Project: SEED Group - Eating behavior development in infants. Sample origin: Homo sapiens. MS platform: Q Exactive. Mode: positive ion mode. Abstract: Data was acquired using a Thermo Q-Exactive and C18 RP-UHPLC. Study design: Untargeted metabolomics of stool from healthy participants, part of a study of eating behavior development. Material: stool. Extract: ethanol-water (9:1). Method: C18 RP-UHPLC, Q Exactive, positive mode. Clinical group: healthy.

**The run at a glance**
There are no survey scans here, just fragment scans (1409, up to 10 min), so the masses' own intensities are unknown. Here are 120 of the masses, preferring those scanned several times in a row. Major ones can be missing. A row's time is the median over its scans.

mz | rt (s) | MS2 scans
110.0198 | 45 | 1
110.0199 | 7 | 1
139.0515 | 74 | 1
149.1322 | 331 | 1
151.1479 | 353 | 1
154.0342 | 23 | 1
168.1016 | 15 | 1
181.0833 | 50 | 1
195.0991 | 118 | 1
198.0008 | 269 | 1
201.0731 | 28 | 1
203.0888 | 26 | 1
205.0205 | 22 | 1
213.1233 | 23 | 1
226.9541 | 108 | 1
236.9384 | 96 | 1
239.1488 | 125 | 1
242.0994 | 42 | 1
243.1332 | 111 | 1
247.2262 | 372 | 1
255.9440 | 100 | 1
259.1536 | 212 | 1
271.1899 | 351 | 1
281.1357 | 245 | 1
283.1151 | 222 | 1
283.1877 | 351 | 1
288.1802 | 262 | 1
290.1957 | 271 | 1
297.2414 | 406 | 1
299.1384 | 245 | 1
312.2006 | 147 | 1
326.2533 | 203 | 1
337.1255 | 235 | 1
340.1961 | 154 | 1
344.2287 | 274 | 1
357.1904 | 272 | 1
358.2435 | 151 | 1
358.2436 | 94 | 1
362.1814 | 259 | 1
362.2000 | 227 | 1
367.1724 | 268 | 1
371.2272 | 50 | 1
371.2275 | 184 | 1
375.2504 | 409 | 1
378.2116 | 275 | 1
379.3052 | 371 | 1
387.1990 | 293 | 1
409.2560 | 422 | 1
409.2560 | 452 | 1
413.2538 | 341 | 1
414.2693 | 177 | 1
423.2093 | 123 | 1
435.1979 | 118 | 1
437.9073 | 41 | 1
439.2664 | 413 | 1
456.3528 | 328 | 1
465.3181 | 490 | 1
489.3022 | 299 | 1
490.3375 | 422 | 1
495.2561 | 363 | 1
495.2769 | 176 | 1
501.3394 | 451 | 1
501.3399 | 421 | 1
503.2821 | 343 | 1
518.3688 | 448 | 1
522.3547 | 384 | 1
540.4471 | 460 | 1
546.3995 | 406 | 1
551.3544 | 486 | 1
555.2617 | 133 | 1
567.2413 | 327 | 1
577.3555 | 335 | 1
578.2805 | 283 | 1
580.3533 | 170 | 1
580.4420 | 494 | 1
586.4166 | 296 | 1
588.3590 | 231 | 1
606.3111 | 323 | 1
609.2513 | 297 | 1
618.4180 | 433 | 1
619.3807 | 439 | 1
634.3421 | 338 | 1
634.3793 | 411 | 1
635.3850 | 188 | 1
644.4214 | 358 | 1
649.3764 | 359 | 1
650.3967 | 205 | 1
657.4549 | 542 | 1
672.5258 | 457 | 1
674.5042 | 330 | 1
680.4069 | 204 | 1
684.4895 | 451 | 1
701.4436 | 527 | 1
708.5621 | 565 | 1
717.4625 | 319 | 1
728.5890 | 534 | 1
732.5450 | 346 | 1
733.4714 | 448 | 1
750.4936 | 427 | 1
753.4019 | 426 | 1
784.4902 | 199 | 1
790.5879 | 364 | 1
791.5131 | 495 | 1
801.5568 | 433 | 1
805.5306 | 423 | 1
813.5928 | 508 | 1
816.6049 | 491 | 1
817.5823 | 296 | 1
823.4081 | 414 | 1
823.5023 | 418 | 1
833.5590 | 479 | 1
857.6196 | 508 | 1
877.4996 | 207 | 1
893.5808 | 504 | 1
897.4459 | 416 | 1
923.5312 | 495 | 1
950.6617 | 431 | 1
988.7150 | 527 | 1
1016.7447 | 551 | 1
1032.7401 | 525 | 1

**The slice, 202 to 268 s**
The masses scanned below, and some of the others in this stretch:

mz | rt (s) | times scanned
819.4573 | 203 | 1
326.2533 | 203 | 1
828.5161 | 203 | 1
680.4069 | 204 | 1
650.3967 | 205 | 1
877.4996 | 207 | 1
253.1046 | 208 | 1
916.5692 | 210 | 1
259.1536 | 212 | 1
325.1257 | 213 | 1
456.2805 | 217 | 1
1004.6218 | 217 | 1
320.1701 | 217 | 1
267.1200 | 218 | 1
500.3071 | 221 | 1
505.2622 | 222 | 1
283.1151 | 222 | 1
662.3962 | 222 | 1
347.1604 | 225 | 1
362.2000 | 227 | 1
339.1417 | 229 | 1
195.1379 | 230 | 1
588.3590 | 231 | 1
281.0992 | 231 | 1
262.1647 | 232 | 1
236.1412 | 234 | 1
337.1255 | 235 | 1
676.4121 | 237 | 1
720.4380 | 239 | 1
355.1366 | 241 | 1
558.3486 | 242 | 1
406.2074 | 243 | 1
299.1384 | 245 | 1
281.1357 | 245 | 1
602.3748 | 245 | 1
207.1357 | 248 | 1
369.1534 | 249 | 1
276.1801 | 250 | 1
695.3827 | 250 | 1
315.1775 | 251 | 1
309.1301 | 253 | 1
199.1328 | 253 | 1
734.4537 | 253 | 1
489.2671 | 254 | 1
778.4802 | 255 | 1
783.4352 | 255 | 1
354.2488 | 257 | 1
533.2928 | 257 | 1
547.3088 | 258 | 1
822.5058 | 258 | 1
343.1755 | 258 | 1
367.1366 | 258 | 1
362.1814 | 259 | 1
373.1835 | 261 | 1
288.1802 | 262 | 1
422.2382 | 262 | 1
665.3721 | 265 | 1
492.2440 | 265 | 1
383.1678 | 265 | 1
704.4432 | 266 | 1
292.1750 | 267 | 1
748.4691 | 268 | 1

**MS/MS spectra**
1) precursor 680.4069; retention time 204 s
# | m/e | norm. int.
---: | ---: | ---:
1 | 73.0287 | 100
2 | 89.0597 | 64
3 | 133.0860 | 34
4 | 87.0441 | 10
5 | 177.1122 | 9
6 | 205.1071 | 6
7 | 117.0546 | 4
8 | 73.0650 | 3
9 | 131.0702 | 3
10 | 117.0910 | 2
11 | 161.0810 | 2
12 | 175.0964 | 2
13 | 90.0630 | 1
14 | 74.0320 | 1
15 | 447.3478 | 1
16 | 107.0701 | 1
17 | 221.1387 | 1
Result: Assigned ions: 89.0597 C4H9O2+, 87.0441 C4H7O2+, 73.0287 C3H5O2+. C29H62NO16+; most likely C29H58O16 as [M+NH4]+. No structure assigned. Likely class: Carboxylic acids and derivatives.
Ranked candidates for C29H58O16 [M+NH4]+: O=COCCOCCOCCOCCOCCOCCOCCOCCOCCOCCOCCOCCOCCOCCO (in silico) (0.18); O=C(O)CCOCCOCCOCCOCCOCCOCCOCCOCCOCCOCCOCCOCCOCCO (0.07); COC(=O)COCCOCCOCCOCCOCCOCCOCCOCCOCCOCCOCCOCCOCCO (0.04); other (0.71)

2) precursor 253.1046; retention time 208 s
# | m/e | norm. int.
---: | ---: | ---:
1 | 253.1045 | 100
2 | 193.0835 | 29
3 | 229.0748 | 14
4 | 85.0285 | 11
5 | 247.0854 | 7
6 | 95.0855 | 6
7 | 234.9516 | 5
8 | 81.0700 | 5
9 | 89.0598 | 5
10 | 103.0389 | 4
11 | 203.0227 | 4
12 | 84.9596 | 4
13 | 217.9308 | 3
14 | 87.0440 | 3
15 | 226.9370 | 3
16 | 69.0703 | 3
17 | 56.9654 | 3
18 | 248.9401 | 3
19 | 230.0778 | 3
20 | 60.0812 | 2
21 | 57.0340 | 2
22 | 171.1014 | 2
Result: Peaks explained: 193.0835 C9H14NaO3+, 95.0855 C7H11+, 85.0285 C4H5O2+, 81.0700 C6H9+. C11H18NaO5+; most likely C11H18O5 as [M+Na]+. No structure assigned.

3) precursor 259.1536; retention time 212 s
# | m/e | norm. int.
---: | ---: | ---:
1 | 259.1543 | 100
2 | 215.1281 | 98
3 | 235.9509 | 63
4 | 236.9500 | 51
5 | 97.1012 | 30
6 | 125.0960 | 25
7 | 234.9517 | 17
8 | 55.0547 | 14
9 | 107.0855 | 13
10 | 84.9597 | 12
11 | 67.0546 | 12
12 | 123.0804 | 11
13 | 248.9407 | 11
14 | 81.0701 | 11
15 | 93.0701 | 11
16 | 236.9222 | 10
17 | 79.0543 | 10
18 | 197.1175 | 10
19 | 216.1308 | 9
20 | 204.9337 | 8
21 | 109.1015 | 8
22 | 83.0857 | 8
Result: Fragment formulas: 215.1281 C11H19O4+, 125.0960 C8H13O+, 97.1012 C7H13+, 55.0547 C4H7+. C13H23O5+; most likely C13H22O5 as [M+H]+. No structure assigned.
Ranked candidates: 1,4,7-trioxacyclohexadecane-8,16-dione, O=C1CCCCCCCC(=O)OCCOCCO1 as [M+H]+ (0.37); bis(2-hydroxyethyl) nonanedioate, O=C(CCCCCCCC(=O)OCCO)OCCO as [M+H-H2O]+ (0.06); other (0.57)

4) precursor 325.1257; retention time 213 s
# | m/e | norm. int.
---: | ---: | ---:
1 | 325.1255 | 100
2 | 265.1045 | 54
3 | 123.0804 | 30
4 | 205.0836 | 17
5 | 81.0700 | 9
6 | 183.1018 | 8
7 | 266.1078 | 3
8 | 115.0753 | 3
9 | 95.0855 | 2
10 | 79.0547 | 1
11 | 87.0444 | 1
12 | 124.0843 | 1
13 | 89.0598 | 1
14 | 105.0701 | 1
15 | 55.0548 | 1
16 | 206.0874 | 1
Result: Assigned ions: 265.1045 C12H18NaO5+, 205.0836 C10H14NaO3+, 123.0804 C8H11O+. C14H22NaO7+; most likely C14H22O7 as [M+Na]+. No structure assigned.
Ranked candidates for C14H22O7 [M+Na]+: (5,6-diacetyloxy-3,4-dimethyloxan-2-yl)methyl acetate, CC(=O)OCC1OC(OC(C)=O)C(OC(C)=O)C(C)C1C (0.19); CC(=O)OCC(OC(C)=O)C1CCC(C(C)OC(C)=O)O1 (0.07); (3,6-diacetyloxy-4,5-dimethyloxan-2-yl)methyl acetate, CC(=O)OCC1OC(OC(C)=O)C(C)C(C)C1OC(C)=O (0.06); (3,4-diacetyloxy-5,6-dimethyloxan-2-yl)methyl acetate, CC(=O)OCC1OC(C)C(C)C(OC(C)=O)C1OC(C)=O (0.05); (3,5-diacetyloxy-4,6-dimethyloxan-2-yl)methyl acetate, CC(=O)OCC1OC(C)C(OC(C)=O)C(C)C1OC(C)=O (0.05); other (0.58)

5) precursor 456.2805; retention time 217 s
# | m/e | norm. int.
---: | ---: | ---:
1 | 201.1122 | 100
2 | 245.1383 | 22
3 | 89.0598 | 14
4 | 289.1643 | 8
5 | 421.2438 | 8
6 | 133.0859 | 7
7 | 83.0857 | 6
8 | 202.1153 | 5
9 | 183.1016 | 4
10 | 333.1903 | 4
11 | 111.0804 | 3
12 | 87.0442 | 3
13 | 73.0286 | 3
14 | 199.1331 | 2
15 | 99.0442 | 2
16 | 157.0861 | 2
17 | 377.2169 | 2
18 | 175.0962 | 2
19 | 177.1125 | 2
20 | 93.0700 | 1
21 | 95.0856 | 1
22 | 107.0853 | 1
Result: Fragment formulas: 245.1383 C12H21O5+, 201.1122 C10H17O4+, 89.0598 C4H9O2+. C20H42NO10+; most likely C20H38O10 as [M+NH4]+. No structure assigned.
Ranked candidates for C20H38O10 [M+NH4]+: O=C(O)CCCCCCC(=O)OCCOCCOCCOCCOCCOCCO (in silico) (0.18); other (0.82)

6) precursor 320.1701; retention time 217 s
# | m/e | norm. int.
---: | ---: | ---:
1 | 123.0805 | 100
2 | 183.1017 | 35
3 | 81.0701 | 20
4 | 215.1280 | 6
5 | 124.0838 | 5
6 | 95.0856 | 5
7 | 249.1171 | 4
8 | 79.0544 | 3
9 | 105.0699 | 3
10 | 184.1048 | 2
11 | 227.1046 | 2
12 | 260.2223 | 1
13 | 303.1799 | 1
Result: Elutes with scan 4, and the two masses fit one molecule, C14H22O7, as [M+Na]+ there and [M+NH4]+ here. So this ion is probably C14H26NO7+.

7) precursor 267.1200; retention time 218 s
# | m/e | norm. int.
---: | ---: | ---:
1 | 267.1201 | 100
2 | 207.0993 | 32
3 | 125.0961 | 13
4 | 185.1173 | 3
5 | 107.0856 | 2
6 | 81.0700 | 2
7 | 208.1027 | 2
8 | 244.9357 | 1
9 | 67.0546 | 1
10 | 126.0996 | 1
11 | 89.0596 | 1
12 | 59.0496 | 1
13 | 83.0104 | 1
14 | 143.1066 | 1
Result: Peaks explained: 207.0993 C10H16NaO3+, 125.0961 C8H13O+. C12H20NaO5+; most likely C12H20O5 as [M+Na]+. No structure assigned.
Ranked candidates for C12H20O5 [M+Na]+: [(3R,5R,6S)-5-acetyloxy-2,4,6-trimethyloxan-3-yl] acetate, CC(=O)OC1C(C)OC(C)C(OC(C)=O)C1C (0.10); [(4S,5R)-2-acetyloxy-4,5,6-trimethyloxan-3-yl] acetate, CC(=O)OC1OC(C)C(C)C(C)C1OC(C)=O (0.08); CC(=O)OC1C(C)OC(C)C(C)C1OC(C)=O (0.06); (4-acetyloxy-3,6-dimethyloxan-2-yl)methyl acetate, CC(=O)OCC1OC(C)CC(OC(C)=O)C1C (0.05); CC(=O)OC1OC(C)C(OC(C)=O)C(C)C1C (0.05); other (0.66)

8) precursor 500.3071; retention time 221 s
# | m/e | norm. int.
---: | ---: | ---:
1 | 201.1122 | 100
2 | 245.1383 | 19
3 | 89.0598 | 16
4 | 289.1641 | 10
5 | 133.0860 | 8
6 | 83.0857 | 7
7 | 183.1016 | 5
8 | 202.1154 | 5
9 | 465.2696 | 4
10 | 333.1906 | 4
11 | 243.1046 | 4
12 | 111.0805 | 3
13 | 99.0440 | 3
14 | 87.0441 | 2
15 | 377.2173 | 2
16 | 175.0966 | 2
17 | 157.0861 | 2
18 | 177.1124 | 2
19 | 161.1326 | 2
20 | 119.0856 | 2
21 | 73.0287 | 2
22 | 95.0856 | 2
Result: Peaks explained: 245.1383 C12H21O5+, 201.1122 C10H17O4+, 89.0598 C4H9O2+. C22H46NO11+; most likely C22H42O11 as [M+NH4]+. No structure assigned.

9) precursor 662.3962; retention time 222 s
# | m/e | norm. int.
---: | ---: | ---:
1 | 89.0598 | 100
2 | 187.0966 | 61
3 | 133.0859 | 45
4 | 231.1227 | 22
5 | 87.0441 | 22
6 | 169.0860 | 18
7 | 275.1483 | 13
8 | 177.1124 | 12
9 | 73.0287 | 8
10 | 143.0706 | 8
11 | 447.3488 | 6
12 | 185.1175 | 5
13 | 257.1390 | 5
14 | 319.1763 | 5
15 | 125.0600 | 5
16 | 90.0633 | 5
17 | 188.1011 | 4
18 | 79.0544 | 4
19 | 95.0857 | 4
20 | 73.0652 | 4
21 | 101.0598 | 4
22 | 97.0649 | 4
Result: Fragment formulas: 231.1227 C11H19O5+, 187.0966 C9H15O4+, 89.0598 C4H9O2+. C29H60NO15+; most likely C29H56O15 as [M+NH4]+. No structure assigned.
Ranked candidates for C29H56O15 [M+NH4]+: O=C(O)CCCCCC(=O)OCCOCCOCCOCCOCCOCCOCCOCCOCCOCCOCCO (in silico) (0.06); O=C(CCCCCC(=O)OCCOCCOCCOCCOCCOCCO)OCCOCCOCCOCCOCCO (in silico) (0.04); other (0.90)

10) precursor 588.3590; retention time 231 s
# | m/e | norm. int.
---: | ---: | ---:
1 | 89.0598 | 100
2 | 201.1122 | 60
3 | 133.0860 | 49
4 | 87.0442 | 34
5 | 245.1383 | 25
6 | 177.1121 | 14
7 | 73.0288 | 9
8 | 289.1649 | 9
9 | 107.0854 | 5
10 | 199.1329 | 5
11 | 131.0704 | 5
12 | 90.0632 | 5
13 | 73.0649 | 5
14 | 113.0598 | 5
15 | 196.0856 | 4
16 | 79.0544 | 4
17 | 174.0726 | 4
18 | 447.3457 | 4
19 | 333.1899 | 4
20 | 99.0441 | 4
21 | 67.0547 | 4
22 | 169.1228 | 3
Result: Assigned product ions: 289.1649 C14H25O6+, 245.1383 C12H21O5+, 201.1122 C10H17O4+, 89.0598 C4H9O2+, 87.0442 C4H7O2+, 73.0288 C3H5O2+. C26H54NO13+; most likely C26H50O13 as [M+NH4]+. No structure assigned.
Ranked candidates for C26H50O13 [M+NH4]+: O=C(CCCCCCC(=O)OCCOCCOCCOCCOCCO)OCCOCCOCCOCCO (in silico) (0.19); other (0.81)

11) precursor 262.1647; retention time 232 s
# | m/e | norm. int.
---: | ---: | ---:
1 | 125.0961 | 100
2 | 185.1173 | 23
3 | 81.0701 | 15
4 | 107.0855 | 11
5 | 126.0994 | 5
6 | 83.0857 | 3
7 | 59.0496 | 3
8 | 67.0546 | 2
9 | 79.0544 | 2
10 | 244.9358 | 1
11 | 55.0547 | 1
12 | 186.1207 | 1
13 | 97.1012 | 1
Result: Peaks explained: 185.1173 C10H17O3+, 125.0961 C8H13O+, 107.0855 C8H11+, 81.0701 C6H9+. Ion formula C12H24NO5+; adduct and structure open.

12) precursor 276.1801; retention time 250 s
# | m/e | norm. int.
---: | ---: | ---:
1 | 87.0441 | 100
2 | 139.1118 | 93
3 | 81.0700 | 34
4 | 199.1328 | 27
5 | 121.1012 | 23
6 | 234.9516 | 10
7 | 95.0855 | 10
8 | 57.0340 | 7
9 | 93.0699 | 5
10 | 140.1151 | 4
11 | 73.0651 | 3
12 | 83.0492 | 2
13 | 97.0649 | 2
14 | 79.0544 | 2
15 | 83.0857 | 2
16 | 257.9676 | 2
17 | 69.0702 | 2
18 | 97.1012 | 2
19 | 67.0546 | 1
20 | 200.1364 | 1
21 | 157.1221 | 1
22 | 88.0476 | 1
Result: Assigned product ions: 199.1328 C11H19O3+, 139.1118 C9H15O+, 87.0441 C4H7O2+, 81.0700 C6H9+. C13H26NO5+; most likely C13H22O5 as [M+NH4]+. No structure assigned.

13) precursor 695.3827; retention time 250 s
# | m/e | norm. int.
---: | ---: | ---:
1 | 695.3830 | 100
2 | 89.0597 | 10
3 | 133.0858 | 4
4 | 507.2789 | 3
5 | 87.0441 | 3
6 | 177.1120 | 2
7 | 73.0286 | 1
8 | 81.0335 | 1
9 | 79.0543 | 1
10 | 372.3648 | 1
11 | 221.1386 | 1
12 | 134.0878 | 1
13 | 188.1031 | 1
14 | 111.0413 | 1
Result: C31H60NaO15+; most likely C31H60O15 as [M+Na]+. No structure assigned. Another ion of the same compound would help confirm this.

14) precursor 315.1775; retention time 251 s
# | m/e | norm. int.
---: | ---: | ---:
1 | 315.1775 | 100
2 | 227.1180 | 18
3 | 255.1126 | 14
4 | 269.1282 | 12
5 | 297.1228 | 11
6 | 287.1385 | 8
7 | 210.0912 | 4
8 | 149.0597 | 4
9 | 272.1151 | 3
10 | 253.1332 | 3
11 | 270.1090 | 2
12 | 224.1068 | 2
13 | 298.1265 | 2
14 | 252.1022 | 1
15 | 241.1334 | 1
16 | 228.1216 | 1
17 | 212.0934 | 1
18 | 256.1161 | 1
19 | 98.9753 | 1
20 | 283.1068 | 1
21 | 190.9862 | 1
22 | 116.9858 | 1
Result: Tentative composition C14H28NaO6+. Another ion of the same compound would help confirm this.

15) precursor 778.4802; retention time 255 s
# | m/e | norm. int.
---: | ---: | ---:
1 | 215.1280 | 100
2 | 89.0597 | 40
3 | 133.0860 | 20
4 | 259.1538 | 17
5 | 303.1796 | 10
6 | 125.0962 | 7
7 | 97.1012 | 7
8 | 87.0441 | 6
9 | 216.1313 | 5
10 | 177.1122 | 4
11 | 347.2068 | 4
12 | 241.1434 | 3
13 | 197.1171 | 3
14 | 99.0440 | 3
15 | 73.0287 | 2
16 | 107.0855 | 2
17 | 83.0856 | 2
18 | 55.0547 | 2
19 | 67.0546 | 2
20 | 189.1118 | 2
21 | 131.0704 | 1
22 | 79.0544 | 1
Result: Fragments: 259.1538 C13H23O5+, 215.1280 C11H19O4+, 89.0597 C4H9O2+. C35H72NO17+; most likely C35H68O17 as [M+NH4]+. No structure assigned.
Ranked candidates for C35H68O17 [M+NH4]+: O=C(O)CCCCCCCC(=O)OCCOCCOCCOCCOCCOCCOCCOCCOCCOCCOCCOCCOCCO (in silico) (0.22); other (0.78)

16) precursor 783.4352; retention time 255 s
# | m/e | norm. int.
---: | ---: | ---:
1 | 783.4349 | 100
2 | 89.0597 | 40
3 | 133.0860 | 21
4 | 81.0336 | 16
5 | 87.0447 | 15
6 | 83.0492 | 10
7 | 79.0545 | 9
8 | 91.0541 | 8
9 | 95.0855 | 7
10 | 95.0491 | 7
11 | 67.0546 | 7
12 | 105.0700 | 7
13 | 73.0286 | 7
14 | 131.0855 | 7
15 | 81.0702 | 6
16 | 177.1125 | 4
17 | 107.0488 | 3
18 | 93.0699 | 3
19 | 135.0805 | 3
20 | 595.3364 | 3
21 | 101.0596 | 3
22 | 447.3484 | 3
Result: Elutes with scan 15, and together they fit one molecule, C35H68O17, as [M+NH4]+ there and [M+Na]+ here. So this ion is probably C35H68NaO17+.

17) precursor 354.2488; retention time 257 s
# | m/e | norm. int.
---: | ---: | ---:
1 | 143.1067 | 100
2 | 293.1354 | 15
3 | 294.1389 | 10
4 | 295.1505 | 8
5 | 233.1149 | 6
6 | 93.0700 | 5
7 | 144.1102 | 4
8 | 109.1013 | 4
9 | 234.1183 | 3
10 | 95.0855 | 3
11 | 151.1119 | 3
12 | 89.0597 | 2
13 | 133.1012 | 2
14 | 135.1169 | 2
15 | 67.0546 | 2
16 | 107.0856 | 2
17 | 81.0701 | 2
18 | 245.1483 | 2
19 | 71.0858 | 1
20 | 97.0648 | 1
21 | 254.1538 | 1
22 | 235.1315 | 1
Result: Fragment formulas: 143.1067 C8H15O2+, 93.0700 C7H9+. C16H36NO7+; most likely C16H32O7 as [M+NH4]+. No structure assigned.
Ranked candidates for C16H32O7 [M+NH4]+: CCCCCC(=O)OCCOCCOCCOCCOCCO (0.10); other (0.90)

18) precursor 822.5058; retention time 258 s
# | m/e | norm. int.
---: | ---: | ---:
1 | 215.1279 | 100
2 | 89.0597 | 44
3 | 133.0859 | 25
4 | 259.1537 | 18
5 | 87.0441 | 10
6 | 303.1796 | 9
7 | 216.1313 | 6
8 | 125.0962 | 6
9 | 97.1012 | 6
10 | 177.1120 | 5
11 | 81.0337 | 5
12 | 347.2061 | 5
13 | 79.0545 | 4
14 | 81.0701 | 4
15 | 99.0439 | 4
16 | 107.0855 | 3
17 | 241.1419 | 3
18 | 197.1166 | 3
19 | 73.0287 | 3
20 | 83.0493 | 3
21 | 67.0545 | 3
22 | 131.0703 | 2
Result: Fragments: 303.1796 C15H27O6+, 259.1537 C13H23O5+, 215.1279 C11H19O4+, 125.0962 C8H13O+, 89.0597 C4H9O2+, 87.0441 C4H7O2+. C37H76NO18+; most likely C37H72O18 as [M+NH4]+. No structure assigned.
Ranked candidates for C37H72O18 [M+NH4]+: O=C(O)CCCCCCCC(=O)OCCOCCOCCOCCOCCOCCOCCOCCOCCOCCOCCOCCOCCOCCO (in silico) (0.17); other (0.83)

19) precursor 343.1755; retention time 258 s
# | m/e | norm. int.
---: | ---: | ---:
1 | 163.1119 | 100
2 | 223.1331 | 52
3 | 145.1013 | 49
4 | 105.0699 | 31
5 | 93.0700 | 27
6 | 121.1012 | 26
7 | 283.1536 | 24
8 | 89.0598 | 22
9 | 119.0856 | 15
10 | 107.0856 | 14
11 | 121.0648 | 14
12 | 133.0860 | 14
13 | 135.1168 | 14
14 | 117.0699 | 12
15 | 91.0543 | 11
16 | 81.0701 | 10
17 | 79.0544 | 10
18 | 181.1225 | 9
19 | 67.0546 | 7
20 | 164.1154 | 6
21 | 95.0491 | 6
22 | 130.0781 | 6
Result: Assigned ions: 223.1331 C13H19O3+, 163.1119 C11H15O+. C17H27O7+; most likely C17H26O7 as [M+H]+. No structure assigned.

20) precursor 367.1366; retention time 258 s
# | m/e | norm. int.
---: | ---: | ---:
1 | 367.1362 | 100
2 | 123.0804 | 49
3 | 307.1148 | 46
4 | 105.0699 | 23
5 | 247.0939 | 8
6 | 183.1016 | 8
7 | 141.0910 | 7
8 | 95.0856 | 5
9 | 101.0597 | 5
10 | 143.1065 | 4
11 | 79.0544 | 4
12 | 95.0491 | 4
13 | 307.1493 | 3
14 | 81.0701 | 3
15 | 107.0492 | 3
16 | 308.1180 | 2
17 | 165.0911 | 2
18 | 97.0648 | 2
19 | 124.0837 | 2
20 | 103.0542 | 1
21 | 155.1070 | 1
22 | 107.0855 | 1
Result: Peaks explained: 307.1148 C14H20NaO6+, 123.0804 C8H11O+. C16H24NaO8+; most likely C16H24O8 as [M+Na]+. No structure assigned. Likely class: Carboxylic acids and derivatives.
Ranked candidates for C16H24O8 [M+Na]+: CC(=O)OC1C(C)C(C)C(OC(C)=O)C(OC(C)=O)C1OC(C)=O (0.25); [(2R,3S)-2,3,5-triacetyloxyoct-7-enyl] acetate, C=CCC(CC(OC(C)=O)C(COC(C)=O)OC(C)=O)OC(C)=O (0.06); (2,3,4-triacetyloxy-5-methylcyclohexyl)methyl acetate, CC(=O)OCC1CC(C)C(OC(C)=O)C(OC(C)=O)C1OC(C)=O (0.05); [(1R,2S,5R,6S)-2,5,6-triacetyloxycyclooctyl] acetate, CC(=O)OC1CCC(OC(C)=O)C(OC(C)=O)CCC1OC(C)=O (0.04); other (0.60)

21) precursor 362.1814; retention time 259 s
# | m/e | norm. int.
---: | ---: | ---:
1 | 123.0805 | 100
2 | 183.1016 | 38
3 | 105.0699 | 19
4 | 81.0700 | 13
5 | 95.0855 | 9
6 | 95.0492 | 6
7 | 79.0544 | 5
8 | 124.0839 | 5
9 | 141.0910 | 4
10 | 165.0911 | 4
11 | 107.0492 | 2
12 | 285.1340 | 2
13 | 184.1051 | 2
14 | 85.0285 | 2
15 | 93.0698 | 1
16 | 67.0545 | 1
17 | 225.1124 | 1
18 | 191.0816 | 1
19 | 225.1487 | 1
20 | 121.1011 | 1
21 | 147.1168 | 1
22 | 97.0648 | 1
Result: Elutes with scan 20, and together they fit one molecule, C16H24O8, as [M+Na]+ there and [M+NH4]+ here. The ion is then C16H28NO8+.

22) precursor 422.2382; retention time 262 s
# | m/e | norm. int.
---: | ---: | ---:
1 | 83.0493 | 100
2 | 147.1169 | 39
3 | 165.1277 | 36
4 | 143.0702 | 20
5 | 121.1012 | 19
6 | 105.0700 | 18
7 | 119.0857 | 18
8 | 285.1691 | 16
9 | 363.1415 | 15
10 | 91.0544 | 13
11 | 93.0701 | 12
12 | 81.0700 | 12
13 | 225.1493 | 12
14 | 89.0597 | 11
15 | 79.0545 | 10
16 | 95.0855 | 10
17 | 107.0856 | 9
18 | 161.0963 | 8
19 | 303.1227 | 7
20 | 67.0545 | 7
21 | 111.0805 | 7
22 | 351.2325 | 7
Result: Assigned product ions: 165.1277 C11H17O+, 147.1169 C11H15+, 83.0493 C5H7O+. C19H36NO9+; most likely C19H32O9 as [M+NH4]+. No structure assigned.

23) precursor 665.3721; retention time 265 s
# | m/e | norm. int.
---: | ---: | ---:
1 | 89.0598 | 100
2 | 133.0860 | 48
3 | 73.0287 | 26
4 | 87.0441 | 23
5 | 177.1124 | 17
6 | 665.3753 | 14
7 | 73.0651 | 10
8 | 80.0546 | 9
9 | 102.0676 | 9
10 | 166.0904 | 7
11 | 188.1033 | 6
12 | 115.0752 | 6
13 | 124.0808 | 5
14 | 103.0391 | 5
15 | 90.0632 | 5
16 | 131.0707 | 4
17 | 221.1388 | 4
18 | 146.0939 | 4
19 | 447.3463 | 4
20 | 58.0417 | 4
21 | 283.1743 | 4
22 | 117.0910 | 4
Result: C30H58NaO14+; most likely C30H58O14 as [M+Na]+. No structure assigned. Another ion of the same compound would help confirm this.

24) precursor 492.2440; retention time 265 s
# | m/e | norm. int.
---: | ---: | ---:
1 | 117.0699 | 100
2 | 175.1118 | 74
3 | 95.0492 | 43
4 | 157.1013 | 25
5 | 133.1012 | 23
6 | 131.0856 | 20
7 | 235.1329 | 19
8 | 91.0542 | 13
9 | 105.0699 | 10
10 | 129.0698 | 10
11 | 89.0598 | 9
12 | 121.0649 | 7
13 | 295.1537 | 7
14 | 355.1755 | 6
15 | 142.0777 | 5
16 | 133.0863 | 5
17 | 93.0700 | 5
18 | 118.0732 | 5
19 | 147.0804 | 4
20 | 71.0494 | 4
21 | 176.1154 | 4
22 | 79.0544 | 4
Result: Peaks explained: 235.1329 C14H19O3+, 175.1118 C12H15O+, 157.1013 C12H13+, 131.0856 C10H11+, 117.0699 C9H9+, 95.0492 C6H7O+. C22H38NO11+; most likely C22H34O11 as [M+NH4]+. No structure assigned.

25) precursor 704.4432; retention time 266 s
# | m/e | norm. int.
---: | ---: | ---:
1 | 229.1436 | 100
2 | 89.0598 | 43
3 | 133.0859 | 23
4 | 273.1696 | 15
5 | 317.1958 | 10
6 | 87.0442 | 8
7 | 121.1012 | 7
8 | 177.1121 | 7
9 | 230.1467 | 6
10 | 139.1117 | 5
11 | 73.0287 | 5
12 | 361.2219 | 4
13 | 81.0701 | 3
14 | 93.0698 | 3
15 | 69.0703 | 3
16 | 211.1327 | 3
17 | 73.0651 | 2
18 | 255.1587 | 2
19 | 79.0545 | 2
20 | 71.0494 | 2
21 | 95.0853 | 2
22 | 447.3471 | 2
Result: Fragments: 317.1958 C16H29O6+, 273.1696 C14H25O5+, 229.1436 C12H21O4+, 89.0598 C4H9O2+. C32H66NO15+; most likely C32H62O15 as [M+NH4]+. No structure assigned.
Ranked candidates for C32H62O15 [M+NH4]+: O=C(O)CCCCCCCCC(=O)OCCOCCOCCOCCOCCOCCOCCOCCOCCOCCOCCO (in silico) (0.12); O=C(CCCCCCCCC(=O)OCCOCCOCCOCCOCCOCCO)OCCOCCOCCOCCOCCO (in silico) (0.04); other (0.84)

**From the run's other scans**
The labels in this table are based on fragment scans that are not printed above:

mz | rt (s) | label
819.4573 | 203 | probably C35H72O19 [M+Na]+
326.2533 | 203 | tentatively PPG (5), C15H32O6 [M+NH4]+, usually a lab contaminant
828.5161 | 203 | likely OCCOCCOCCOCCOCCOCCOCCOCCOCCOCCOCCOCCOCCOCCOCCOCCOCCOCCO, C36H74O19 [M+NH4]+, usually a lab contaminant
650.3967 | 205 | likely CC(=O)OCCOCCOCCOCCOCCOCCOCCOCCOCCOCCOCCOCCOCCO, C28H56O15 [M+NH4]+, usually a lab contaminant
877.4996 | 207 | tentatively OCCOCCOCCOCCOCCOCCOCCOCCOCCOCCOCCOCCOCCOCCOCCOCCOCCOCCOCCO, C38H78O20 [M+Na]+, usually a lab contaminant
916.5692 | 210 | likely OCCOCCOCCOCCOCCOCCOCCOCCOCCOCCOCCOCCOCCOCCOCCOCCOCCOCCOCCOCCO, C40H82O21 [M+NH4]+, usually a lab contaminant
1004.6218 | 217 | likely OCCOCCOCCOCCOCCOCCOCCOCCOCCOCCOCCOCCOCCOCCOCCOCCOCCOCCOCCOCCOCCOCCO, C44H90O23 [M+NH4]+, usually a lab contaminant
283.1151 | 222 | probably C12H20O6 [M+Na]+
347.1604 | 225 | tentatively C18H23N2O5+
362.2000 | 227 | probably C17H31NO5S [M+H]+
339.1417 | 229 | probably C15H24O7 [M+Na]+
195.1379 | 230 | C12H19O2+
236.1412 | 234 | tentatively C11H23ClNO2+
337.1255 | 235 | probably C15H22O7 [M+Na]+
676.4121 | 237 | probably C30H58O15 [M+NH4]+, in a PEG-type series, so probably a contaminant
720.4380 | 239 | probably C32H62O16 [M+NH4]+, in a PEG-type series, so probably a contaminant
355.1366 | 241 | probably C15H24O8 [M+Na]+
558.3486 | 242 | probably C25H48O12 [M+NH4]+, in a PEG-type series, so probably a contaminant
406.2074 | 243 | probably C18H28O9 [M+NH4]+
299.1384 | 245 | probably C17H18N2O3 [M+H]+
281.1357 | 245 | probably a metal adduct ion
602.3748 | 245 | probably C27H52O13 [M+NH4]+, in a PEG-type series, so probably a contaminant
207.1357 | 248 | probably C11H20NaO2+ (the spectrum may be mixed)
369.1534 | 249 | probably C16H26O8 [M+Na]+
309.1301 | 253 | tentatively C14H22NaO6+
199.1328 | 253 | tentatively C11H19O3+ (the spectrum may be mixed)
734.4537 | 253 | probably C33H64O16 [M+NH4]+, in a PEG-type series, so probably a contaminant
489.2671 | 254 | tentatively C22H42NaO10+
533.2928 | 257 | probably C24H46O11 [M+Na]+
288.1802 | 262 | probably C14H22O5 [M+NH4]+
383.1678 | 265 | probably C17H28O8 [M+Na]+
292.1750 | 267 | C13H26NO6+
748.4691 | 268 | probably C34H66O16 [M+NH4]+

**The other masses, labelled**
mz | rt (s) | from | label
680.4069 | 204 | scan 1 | probably C29H58O16 [M+NH4]+
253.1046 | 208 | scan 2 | probably C11H18O5 [M+Na]+
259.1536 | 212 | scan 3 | probably C13H22O5 [M+H]+
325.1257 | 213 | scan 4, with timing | probably [M+Na]+ of the molecule that gives 320.1701 (C14H22O7)
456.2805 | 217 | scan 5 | probably C20H38O10 [M+NH4]+, in a PEG-type series, so probably a contaminant
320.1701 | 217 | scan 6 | probably C14H22O7 [M+NH4]+
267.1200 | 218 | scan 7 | probably C12H20O5 [M+Na]+
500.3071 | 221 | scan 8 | probably C22H42O11 [M+NH4]+, in a PEG-type series, so probably a contaminant
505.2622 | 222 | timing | probably [M+Na]+ of the molecule that gives 500.3071 (C22H42O11), in a PEG-type series, so probably a contaminant
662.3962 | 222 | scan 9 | probably C29H56O15 [M+NH4]+
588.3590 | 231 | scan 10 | probably C26H50O13 [M+NH4]+, in a PEG-type series, so probably a contaminant
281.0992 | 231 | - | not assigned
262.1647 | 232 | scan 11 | C12H24NO5+
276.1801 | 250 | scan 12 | probably C13H22O5 [M+NH4]+
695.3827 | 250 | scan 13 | probably C31H60O15 [M+Na]+
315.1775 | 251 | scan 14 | tentatively C14H28NaO6+
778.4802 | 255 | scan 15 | probably C35H68O17 [M+NH4]+, in a PEG-type series, so probably a contaminant
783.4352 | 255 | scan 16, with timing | probably [M+Na]+ of the molecule that gives 778.4802 (C35H68O17), in a PEG-type series, so probably a contaminant
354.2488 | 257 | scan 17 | probably C16H32O7 [M+NH4]+
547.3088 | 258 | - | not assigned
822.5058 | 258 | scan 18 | probably C37H72O18 [M+NH4]+, in a PEG-type series, so probably a contaminant
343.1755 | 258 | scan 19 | probably C17H26O7 [M+H]+
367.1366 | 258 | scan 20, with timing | probably [M+Na]+ of the molecule that gives 362.1814 (C16H24O8)
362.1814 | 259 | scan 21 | probably C16H24O8 [M+NH4]+
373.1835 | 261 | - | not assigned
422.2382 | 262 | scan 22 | probably C19H32O9 [M+NH4]+
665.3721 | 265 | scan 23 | probably C30H58O14 [M+Na]+
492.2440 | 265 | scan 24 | probably C22H34O11 [M+NH4]+
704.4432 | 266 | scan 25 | probably C32H62O15 [M+NH4]+

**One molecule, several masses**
- At 217 s, 2 masses probably come from one molecule, C14H22O7: 320.1701 [M+NH4]+ and 325.1257 [M+Na]+.
- At 221 s, 2 masses probably come from one molecule, C22H42O11, in a PEG-type series, so probably a contaminant: 500.3071 [M+NH4]+ and 505.2622 [M+Na]+.
- At 255 s, 2 masses probably come from one molecule, C35H68O17, in a PEG-type series, so probably a contaminant: 778.4802 [M+NH4]+ and 783.4352 [M+Na]+.
- At 259 s, 2 masses probably come from one molecule, C16H24O8: 362.1814 [M+NH4]+ and 367.1366 [M+Na]+.